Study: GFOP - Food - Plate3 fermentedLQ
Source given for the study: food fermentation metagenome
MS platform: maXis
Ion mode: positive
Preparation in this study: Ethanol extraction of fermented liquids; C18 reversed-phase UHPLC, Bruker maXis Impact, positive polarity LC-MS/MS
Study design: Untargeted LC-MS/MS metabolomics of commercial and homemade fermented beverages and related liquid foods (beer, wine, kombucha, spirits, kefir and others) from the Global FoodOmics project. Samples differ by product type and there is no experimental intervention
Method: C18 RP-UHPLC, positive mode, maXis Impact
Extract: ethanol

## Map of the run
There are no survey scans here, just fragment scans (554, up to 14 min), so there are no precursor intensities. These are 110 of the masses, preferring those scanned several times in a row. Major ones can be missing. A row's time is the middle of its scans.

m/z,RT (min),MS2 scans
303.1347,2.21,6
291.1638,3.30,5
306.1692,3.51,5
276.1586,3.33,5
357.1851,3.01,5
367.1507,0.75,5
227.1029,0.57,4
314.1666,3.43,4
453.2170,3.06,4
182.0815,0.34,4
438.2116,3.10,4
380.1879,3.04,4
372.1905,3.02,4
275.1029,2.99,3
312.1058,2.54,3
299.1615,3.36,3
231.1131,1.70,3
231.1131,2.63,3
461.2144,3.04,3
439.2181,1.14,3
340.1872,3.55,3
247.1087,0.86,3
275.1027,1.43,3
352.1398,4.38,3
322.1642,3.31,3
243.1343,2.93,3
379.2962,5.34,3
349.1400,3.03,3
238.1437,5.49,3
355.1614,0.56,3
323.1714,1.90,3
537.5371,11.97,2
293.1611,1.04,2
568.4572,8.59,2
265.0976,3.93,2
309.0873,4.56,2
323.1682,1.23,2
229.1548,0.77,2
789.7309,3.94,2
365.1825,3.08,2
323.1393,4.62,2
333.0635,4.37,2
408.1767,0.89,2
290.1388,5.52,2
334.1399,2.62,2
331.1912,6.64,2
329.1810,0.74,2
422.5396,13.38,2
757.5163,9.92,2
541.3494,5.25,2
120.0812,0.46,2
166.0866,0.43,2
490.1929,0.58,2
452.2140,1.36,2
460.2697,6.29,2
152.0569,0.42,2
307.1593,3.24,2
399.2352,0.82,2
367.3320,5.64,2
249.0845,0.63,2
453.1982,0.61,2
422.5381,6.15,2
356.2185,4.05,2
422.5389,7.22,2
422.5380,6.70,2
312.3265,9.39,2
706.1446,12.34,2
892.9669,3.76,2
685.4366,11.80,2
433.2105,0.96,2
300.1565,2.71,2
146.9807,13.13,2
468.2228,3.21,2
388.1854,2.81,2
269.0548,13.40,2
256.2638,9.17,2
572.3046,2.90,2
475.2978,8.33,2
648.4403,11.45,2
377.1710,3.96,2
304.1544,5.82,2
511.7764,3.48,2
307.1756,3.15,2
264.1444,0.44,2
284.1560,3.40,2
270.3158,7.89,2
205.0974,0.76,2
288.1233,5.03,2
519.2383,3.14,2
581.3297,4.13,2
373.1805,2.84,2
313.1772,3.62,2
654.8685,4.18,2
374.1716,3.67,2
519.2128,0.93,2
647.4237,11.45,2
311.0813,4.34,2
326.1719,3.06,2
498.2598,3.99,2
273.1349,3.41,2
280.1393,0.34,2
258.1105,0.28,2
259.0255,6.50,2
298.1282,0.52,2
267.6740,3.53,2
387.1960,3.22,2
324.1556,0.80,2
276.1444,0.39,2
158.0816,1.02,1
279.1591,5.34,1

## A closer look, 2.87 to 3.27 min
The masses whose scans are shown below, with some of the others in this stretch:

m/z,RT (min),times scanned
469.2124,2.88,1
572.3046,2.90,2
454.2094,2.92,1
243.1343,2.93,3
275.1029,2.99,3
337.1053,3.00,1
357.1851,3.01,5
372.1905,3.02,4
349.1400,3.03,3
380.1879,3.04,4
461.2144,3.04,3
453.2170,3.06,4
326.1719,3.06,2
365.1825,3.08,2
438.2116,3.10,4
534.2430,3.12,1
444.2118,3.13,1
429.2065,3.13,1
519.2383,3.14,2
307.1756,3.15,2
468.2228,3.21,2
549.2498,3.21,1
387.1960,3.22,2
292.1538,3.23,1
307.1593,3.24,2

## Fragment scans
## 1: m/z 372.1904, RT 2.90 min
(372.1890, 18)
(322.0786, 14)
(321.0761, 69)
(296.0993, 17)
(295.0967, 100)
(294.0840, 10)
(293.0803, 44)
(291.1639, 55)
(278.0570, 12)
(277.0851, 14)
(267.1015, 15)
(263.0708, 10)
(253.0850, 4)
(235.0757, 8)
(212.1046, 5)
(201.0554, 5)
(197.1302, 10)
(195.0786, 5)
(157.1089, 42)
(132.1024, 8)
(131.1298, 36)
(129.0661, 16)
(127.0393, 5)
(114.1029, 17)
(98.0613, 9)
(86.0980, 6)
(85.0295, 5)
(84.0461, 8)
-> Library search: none. No formula scored well. Low-mass fragments fit 131.1298 C5H15N4+, 129.0661 C5H9N2O2+, 98.0613 C5H8NO+.

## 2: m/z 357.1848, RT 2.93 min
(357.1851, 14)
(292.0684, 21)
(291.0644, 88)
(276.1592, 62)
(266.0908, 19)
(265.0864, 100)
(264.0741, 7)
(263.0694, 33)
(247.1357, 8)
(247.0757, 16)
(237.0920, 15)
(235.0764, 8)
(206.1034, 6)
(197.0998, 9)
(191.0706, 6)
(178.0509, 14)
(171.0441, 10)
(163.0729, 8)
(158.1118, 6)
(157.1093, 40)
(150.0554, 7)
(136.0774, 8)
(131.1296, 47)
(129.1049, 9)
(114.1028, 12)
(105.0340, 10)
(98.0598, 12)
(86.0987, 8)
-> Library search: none. No formula scored well. Low-mass fragments fit 131.1296 C5H15N4+, 114.1028 C5H12N3+.

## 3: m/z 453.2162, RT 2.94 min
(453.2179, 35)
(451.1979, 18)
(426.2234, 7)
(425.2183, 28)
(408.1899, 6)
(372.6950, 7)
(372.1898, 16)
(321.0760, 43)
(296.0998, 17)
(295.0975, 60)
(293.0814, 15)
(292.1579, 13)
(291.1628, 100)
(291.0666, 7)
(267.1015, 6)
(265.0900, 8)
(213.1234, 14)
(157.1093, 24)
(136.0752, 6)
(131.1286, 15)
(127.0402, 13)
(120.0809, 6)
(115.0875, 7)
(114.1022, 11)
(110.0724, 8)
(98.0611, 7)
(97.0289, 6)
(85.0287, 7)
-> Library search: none. No formula scored well. Mass differences fit C6H10O5 to 291.1628. Low-mass fragments fit 127.0402 C6H7O3+, 120.0809 C8H10N+, 115.0875 C5H11N2O+, 114.1022 C5H12N3+, 98.0611 C5H8NO+, 97.0289 C5H5O2+, 85.0287 C4H5O2+.

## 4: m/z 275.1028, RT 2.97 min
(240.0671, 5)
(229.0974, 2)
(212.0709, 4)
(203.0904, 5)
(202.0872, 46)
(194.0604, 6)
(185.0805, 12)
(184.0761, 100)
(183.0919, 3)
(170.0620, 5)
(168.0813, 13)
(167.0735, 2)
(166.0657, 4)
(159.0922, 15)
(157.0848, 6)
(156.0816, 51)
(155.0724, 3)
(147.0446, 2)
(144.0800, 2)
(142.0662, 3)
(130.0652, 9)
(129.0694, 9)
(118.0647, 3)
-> Formula only (level 4): C14H14N2O4, [M+H]+.
Fragment ions:
  129.0694 C10H9+
  130.0652 C9H8N+
  156.0816 C11H10N+
  159.0922 C10H11N2+
  166.0657 C12H8N+
  168.0813 C12H10N+
  184.0761 C12H10NO+ loss of C2H5NO3
  194.0604 C13H8NO+
  202.0872 C12H12NO2+ loss of C2H3NO2
  212.0709 C13H10NO2+ loss of CH5NO2
  240.0671 C14H10NO3+ loss of H2O + NH3

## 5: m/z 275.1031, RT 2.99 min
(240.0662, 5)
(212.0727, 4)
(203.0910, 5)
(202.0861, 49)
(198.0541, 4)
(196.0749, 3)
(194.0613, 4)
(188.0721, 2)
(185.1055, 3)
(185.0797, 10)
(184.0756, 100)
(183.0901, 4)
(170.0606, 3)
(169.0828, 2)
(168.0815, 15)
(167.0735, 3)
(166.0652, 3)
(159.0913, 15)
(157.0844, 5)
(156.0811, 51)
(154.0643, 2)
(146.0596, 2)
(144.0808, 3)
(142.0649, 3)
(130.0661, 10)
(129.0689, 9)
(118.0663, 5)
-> Formula only (level 4): C14H14N2O4, [M+H]+.
Fragment ions:
  118.0663 C8H8N+
  130.0661 C9H8N+
  156.0811 C11H10N+
  159.0913 C10H11N2+
  168.0815 C12H10N+
  184.0756 C12H10NO+ loss of C2H5NO3
  194.0613 C13H8NO+
  202.0861 C12H12NO2+ loss of C2H3NO2
  240.0662 C14H10NO3+ loss of H2O + NH3

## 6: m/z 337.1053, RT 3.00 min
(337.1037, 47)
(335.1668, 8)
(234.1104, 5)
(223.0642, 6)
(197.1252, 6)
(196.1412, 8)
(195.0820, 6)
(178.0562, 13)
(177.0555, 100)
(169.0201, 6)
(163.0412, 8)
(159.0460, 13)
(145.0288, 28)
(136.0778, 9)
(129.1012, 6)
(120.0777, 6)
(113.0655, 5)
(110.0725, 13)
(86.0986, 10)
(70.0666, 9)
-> Likely Diethylene glycol dibenzoate, O=C(OCCOCCOC(=O)c1ccccc1)c1ccccc1 (C18H18O5, [M+Na]+). Another ion of the same compound would help confirm this. Confidence 0.71.
Fragment ions:
  145.0288 C9H5O2+
  177.0555 C10H9O3+
  195.0820 C14H11O+
  337.1037 C18H18NaO5+ (precursor)

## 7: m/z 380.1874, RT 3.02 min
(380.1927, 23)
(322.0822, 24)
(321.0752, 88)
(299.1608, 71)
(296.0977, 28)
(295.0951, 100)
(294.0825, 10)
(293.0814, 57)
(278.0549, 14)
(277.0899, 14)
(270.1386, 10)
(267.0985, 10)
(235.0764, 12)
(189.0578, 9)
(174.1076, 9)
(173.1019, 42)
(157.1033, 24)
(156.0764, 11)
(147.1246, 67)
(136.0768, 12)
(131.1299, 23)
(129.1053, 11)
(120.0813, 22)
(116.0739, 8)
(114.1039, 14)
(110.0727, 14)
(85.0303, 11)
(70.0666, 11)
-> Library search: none. No formula scored well. Low-mass fragments fit 156.0764 C6H10N3O2+, 147.1246 C5H15N4O+, 136.0768 C8H10NO+, 131.1299 C5H15N4+, 120.0813 C8H10N+. Possible markers: 120.0813 (phenylalanine immonium).

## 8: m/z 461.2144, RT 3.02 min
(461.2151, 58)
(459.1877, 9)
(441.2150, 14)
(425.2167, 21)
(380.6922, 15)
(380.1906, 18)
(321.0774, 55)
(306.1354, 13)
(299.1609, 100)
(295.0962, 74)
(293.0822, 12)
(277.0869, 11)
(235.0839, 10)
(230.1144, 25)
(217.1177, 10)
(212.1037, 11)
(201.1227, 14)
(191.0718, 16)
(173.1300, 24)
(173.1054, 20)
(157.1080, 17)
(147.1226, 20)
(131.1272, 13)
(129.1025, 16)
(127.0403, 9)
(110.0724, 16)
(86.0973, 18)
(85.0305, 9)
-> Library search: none. No formula scored well. Mass differences fit C6H10O5 to 299.1609. Low-mass fragments fit 127.0403 C6H7O3+, 86.0973 C5H12N+. Possible markers: 86.0973 (leucine or isoleucine immonium).

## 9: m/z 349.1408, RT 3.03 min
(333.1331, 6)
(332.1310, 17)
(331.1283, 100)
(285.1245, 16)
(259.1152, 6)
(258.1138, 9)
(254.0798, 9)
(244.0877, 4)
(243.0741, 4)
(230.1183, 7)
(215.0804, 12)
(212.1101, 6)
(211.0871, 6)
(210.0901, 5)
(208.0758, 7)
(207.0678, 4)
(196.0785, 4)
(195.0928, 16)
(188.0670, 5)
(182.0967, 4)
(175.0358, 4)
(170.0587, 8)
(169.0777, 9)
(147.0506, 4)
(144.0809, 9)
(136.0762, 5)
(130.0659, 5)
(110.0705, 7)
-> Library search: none. Tentative formulas, best first: C17H21N2O6+ 0.48. Mass differences fit CH2O2 + H2O to 285.1245. Low-mass fragments fit 144.0809 C10H10N+, 130.0659 C9H8N+.

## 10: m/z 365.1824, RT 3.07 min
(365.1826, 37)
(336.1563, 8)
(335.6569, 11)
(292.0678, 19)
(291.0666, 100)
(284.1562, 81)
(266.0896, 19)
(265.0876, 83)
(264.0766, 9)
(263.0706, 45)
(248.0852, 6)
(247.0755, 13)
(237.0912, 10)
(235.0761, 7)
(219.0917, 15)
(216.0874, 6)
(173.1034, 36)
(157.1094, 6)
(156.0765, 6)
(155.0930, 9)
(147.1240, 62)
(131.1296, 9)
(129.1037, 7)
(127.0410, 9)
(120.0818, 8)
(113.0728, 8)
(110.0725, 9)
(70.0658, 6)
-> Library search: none. No formula scored well. Low-mass fragments fit 173.1034 C6H13N4O2+, 156.0765 C6H10N3O2+, 155.0930 C6H11N4O+, 147.1240 C5H15N4O+, 131.1296 C5H15N4+, 129.1037 C6H13N2O+, 120.0818 C8H10N+, 70.0658 C4H8N+.

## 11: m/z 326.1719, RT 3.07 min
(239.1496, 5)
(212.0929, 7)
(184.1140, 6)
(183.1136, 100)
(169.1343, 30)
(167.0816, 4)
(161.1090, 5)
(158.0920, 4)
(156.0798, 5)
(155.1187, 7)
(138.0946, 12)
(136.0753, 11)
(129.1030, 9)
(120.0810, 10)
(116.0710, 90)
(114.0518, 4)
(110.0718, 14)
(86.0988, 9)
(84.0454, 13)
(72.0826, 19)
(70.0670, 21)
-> C15H24N3O5+; most likely C15H23N3O5 as [M+H]+. No structure assigned. Confidence 0.92. Likely class: Carboxylic acids and derivatives.
Ranked candidates:
  CC(C)C(NC(=O)C1CCC(=O)N1)C(=O)N1CCCC1C(=O)O as [M+H]+ (in silico) 0.17
  Glu-Val-Pro, CC(C)C(NC(=O)C(N)CCC(=O)O)C(=O)N1CCCC1C(=O)O as [M+H-H2O]+ 0.08
  something else 0.75
Fragment ions:
  84.0454 C4H6NO+
  110.0718 C5H8N3+
  116.0710 C5H10NO2+
  120.0810 C8H10N+
  129.1030 C6H13N2O+
  136.0753 C8H10NO+
  155.1187 C8H15N2O+
  167.0816 C8H11N2O2+
  169.1343 C9H17N2O+
  183.1136 C9H15N2O2+
  212.0929 C10H14NO4+

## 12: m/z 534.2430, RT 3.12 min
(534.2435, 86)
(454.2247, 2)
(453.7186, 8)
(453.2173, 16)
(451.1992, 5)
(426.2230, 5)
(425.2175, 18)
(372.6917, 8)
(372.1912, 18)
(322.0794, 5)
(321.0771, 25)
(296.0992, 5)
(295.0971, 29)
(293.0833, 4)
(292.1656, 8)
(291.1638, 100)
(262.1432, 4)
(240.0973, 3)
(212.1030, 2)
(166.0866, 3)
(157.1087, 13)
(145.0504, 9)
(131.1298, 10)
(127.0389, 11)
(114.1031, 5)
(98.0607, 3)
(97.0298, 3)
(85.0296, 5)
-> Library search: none. No formula scored well. Mass differences fit C6H10O5 to 372.1912. Low-mass fragments fit 157.1087 C6H13N4O+, 131.1298 C5H15N4+.

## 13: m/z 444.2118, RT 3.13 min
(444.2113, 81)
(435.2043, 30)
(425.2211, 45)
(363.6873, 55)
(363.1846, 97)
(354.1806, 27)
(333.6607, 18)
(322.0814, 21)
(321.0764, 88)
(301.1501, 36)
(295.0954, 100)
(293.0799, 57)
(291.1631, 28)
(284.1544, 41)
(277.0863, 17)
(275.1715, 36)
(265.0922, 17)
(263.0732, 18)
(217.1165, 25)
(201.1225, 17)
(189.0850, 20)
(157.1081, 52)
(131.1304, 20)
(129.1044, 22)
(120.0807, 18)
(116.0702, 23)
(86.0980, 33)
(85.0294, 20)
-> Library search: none. No formula scored well. Low-mass fragments fit 157.1081 C6H13N4O+, 131.1304 C5H15N4+, 120.0807 C8H10N+, 116.0702 C5H10NO2+, 85.0294 C4H5O2+. Possible markers: 120.0807 (phenylalanine immonium).

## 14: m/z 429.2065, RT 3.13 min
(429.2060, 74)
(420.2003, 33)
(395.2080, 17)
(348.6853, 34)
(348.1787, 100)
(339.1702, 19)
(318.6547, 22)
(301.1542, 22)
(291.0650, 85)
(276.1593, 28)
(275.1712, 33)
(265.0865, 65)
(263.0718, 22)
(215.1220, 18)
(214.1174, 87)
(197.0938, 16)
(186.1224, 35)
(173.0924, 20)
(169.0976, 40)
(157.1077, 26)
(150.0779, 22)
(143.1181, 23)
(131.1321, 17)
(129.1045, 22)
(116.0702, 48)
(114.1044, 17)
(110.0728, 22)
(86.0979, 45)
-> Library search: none. Tentative formulas, best first: C19H30N6NaO2S+ 0.09. Low-mass fragments fit 173.0924 C7H13N2O3+, 116.0702 C5H10NO2+.

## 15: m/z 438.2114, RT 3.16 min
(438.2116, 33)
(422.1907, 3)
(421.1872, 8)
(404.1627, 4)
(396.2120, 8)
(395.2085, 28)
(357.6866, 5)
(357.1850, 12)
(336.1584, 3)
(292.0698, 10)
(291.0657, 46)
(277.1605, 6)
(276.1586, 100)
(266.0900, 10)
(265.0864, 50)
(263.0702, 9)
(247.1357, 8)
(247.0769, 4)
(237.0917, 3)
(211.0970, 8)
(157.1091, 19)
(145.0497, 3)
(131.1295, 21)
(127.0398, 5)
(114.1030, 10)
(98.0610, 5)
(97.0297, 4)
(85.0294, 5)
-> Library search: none. Tentative formulas, best first: C23H28N5O4+ 0.16. Mass differences fit C6H10O5 to 276.1586. Low-mass fragments fit 131.1295 C5H15N4+, 127.0398 C6H7O3+, 98.0610 C5H8NO+, 85.0294 C4H5O2+.

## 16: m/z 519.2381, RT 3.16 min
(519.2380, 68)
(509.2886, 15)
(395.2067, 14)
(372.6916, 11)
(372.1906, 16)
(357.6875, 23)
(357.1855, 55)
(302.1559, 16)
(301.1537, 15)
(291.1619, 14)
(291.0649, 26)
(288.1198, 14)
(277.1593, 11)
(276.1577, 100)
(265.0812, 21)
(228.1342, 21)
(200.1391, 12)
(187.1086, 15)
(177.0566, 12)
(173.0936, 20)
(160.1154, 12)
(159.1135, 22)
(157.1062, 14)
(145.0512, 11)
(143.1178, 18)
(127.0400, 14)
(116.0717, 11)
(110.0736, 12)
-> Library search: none. No formula scored well. Mass differences fit C6H10O5 to 357.1855. Low-mass fragments fit 127.0400 C6H7O3+, 116.0717 C5H10NO2+.

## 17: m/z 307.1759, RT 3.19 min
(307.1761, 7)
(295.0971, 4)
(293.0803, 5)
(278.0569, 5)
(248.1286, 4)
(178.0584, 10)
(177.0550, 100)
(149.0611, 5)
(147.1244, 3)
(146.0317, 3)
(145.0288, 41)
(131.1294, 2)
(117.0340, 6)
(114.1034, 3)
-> C15H22N4O3, [M+H]+: Feruloyl agmatine or an isomer (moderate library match). C(CCCN=C(N)N)NC(=O)C=Cc1ccc(O)c(OC)c1. Belongs to Phenylpropanoids and polyketides > Cinnamic acids and derivatives.
Fragment ions:
  114.1034 C5H12N3+
  117.0340 C8H5O+
  131.1294 C5H15N4+
  145.0288 C9H5O2+
  149.0611 C9H9O2+
  177.0550 C10H9O3+
  248.1286 C14H18NO3+ loss of CH5N3
  307.1761 C15H23N4O3+ (precursor)

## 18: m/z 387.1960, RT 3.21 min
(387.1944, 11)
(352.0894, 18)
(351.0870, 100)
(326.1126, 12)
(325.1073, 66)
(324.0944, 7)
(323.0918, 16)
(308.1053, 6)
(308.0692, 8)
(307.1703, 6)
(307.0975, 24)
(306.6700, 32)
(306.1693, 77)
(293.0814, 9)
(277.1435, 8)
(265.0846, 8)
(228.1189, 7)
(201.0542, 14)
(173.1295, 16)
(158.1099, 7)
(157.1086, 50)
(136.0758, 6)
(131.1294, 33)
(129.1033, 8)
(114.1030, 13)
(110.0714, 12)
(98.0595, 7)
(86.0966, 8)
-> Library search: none. No formula scored well. Low-mass fragments fit 157.1086 C6H13N4O+, 131.1294 C5H15N4+, 129.1033 C6H13N2O+, 110.0714 C5H8N3+, 86.0966 C5H12N+.

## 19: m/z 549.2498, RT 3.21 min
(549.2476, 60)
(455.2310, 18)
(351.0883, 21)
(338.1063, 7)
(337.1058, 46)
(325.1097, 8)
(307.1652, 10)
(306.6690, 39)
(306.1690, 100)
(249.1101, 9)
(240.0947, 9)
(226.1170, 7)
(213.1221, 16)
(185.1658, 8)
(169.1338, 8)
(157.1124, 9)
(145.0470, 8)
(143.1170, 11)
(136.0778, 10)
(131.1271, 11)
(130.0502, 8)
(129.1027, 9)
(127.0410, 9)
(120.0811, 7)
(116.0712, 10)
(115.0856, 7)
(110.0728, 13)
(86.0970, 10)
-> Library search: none. No formula scored well. Low-mass fragments fit 130.0502 C5H8NO3+, 120.0811 C8H10N+, 116.0712 C5H10NO2+, 86.0970 C5H12N+.

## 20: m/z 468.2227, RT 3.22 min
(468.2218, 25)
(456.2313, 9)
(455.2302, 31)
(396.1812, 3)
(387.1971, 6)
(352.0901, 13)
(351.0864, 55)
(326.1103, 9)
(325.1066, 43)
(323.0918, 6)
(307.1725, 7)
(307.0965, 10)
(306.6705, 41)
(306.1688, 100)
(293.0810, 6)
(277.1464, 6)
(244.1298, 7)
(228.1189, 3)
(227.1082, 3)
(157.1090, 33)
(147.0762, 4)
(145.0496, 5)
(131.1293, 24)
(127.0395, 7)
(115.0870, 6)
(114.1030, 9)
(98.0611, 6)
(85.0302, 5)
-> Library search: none. No formula scored well. Mass differences fit C6H10O5 to 306.1688. Low-mass fragments fit 131.1293 C5H15N4+, 115.0870 C5H11N2O+, 98.0611 C5H8NO+.

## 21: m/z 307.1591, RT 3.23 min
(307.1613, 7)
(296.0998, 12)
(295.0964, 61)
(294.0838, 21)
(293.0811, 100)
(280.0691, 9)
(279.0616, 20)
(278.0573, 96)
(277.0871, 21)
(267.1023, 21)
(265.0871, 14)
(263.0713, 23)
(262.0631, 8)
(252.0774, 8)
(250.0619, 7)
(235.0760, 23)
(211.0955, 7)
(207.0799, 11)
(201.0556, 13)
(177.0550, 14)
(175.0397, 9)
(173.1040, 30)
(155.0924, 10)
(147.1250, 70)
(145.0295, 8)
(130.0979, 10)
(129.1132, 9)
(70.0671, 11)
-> Likely metal adduct ion. Confidence 0.56.

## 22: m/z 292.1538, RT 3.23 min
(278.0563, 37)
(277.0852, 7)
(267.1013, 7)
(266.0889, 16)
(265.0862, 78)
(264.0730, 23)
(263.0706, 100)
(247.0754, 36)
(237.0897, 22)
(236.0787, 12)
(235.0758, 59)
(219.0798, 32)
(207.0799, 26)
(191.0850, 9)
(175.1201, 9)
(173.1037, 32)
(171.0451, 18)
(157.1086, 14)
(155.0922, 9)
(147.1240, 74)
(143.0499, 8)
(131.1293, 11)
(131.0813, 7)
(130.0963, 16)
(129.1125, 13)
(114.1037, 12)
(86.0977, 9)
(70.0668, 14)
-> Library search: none. No formula scored well. Low-mass fragments fit 157.1086 C6H13N4O+, 147.1240 C5H15N4O+, 131.1293 C5H15N4+, 131.0813 C5H11N2O2+, 86.0977 C5H12N+.

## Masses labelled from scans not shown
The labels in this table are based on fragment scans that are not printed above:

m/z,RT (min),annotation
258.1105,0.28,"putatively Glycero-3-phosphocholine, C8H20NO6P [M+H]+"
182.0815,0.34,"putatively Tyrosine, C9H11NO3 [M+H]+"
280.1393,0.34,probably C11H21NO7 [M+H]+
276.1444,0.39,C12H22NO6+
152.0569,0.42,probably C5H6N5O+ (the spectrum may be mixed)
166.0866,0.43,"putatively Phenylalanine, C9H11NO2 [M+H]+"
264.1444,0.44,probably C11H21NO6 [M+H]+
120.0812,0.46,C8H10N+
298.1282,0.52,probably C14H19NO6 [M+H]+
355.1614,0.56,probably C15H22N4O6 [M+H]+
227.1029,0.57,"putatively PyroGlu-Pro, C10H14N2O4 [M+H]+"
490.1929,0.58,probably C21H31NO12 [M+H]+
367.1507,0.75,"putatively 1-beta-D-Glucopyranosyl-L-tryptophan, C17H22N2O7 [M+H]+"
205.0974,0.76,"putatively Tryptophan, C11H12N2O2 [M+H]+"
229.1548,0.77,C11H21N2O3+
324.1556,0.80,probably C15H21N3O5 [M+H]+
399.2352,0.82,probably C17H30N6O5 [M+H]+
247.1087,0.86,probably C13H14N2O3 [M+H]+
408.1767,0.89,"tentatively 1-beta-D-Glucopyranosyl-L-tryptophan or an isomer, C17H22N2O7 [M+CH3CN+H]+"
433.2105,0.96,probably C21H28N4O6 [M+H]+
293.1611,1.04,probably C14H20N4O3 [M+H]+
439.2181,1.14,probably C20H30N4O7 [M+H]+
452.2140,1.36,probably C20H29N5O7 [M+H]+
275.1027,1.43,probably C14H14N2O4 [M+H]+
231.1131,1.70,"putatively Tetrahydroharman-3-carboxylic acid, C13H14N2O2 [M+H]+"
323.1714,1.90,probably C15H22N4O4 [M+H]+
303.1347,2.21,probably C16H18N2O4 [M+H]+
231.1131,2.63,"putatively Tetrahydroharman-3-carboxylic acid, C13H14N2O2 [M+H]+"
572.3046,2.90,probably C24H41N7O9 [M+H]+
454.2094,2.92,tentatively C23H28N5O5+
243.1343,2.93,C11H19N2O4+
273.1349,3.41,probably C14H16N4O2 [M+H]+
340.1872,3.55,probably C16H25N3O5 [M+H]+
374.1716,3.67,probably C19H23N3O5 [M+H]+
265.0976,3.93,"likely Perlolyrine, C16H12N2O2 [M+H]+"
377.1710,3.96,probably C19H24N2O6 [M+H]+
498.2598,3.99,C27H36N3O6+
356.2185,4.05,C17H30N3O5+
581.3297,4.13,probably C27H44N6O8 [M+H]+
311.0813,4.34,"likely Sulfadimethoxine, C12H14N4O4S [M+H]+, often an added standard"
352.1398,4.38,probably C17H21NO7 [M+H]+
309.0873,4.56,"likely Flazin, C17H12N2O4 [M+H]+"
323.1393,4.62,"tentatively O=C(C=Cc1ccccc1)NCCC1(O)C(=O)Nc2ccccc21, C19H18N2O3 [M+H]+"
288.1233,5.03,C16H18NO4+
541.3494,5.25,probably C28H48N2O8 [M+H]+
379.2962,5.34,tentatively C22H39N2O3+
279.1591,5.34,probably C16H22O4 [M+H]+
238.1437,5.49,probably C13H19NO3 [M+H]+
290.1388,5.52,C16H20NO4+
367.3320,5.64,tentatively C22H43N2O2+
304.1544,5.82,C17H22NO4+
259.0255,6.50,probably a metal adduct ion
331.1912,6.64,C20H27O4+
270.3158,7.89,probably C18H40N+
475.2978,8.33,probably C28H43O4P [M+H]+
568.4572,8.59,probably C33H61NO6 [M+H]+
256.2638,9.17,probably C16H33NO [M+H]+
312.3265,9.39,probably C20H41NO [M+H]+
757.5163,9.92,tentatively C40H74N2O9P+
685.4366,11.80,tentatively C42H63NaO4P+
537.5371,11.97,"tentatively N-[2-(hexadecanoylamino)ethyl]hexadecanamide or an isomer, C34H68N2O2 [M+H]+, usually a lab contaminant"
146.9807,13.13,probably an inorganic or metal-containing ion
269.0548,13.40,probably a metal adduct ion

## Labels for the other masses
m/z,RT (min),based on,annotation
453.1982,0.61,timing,probably [2M+H]+ of the molecule that gives 227.1029 (putatively PyroGlu-Pro)
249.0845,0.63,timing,probably [M+Na]+ of the molecule that gives 227.1029 (putatively PyroGlu-Pro)
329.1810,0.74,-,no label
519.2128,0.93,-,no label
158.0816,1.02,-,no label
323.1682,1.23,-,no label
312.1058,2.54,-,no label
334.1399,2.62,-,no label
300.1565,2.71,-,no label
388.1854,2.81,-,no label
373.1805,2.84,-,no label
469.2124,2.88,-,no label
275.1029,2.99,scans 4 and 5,probably C14H14N2O4 [M+H]+
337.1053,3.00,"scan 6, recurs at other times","likely Diethylene glycol dibenzoate, C18H18O5 [M+Na]+, usually a lab contaminant (perhaps background, or a peak's tail)"
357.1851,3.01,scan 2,no label
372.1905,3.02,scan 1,no label
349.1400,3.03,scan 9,no label
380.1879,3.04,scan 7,no label
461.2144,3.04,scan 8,no label
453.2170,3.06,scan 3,no label
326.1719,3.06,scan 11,probably C15H23N3O5 [M+H]+
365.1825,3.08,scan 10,no label
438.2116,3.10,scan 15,no label
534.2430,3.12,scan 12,no label
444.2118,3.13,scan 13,no label
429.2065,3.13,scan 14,no label
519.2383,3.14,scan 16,no label
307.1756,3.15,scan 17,"tentatively Feruloyl agmatine or an isomer, C15H22N4O3 [M+H]+"
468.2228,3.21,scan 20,no label
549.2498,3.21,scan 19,no label
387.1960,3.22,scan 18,no label
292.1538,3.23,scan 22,no label
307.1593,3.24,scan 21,probably a metal adduct ion
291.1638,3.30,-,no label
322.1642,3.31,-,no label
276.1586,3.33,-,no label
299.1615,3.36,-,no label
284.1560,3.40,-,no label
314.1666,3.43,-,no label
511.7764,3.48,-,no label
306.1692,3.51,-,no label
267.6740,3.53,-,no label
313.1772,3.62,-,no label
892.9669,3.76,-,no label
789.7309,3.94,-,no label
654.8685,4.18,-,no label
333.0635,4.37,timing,"probably [M+Na]+ of the molecule that gives 311.0813 (likely Sulfadimethoxine), often an added standard"
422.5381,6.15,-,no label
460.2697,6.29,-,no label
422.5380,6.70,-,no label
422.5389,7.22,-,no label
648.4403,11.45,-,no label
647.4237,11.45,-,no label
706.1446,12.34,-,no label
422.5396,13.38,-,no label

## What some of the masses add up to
- At 0.57 min, 3 masses probably come from one molecule, putatively PyroGlu-Pro (C10H14N2O4): 227.1029 [M+H]+, 249.0845 [M+Na]+ and 453.1982 [2M+H]+.
- At 4.34 min, 2 masses probably come from one molecule, likely Sulfadimethoxine (C12H14N4O4S), often an added standard: 311.0813 [M+H]+ and 333.0635 [M+Na]+.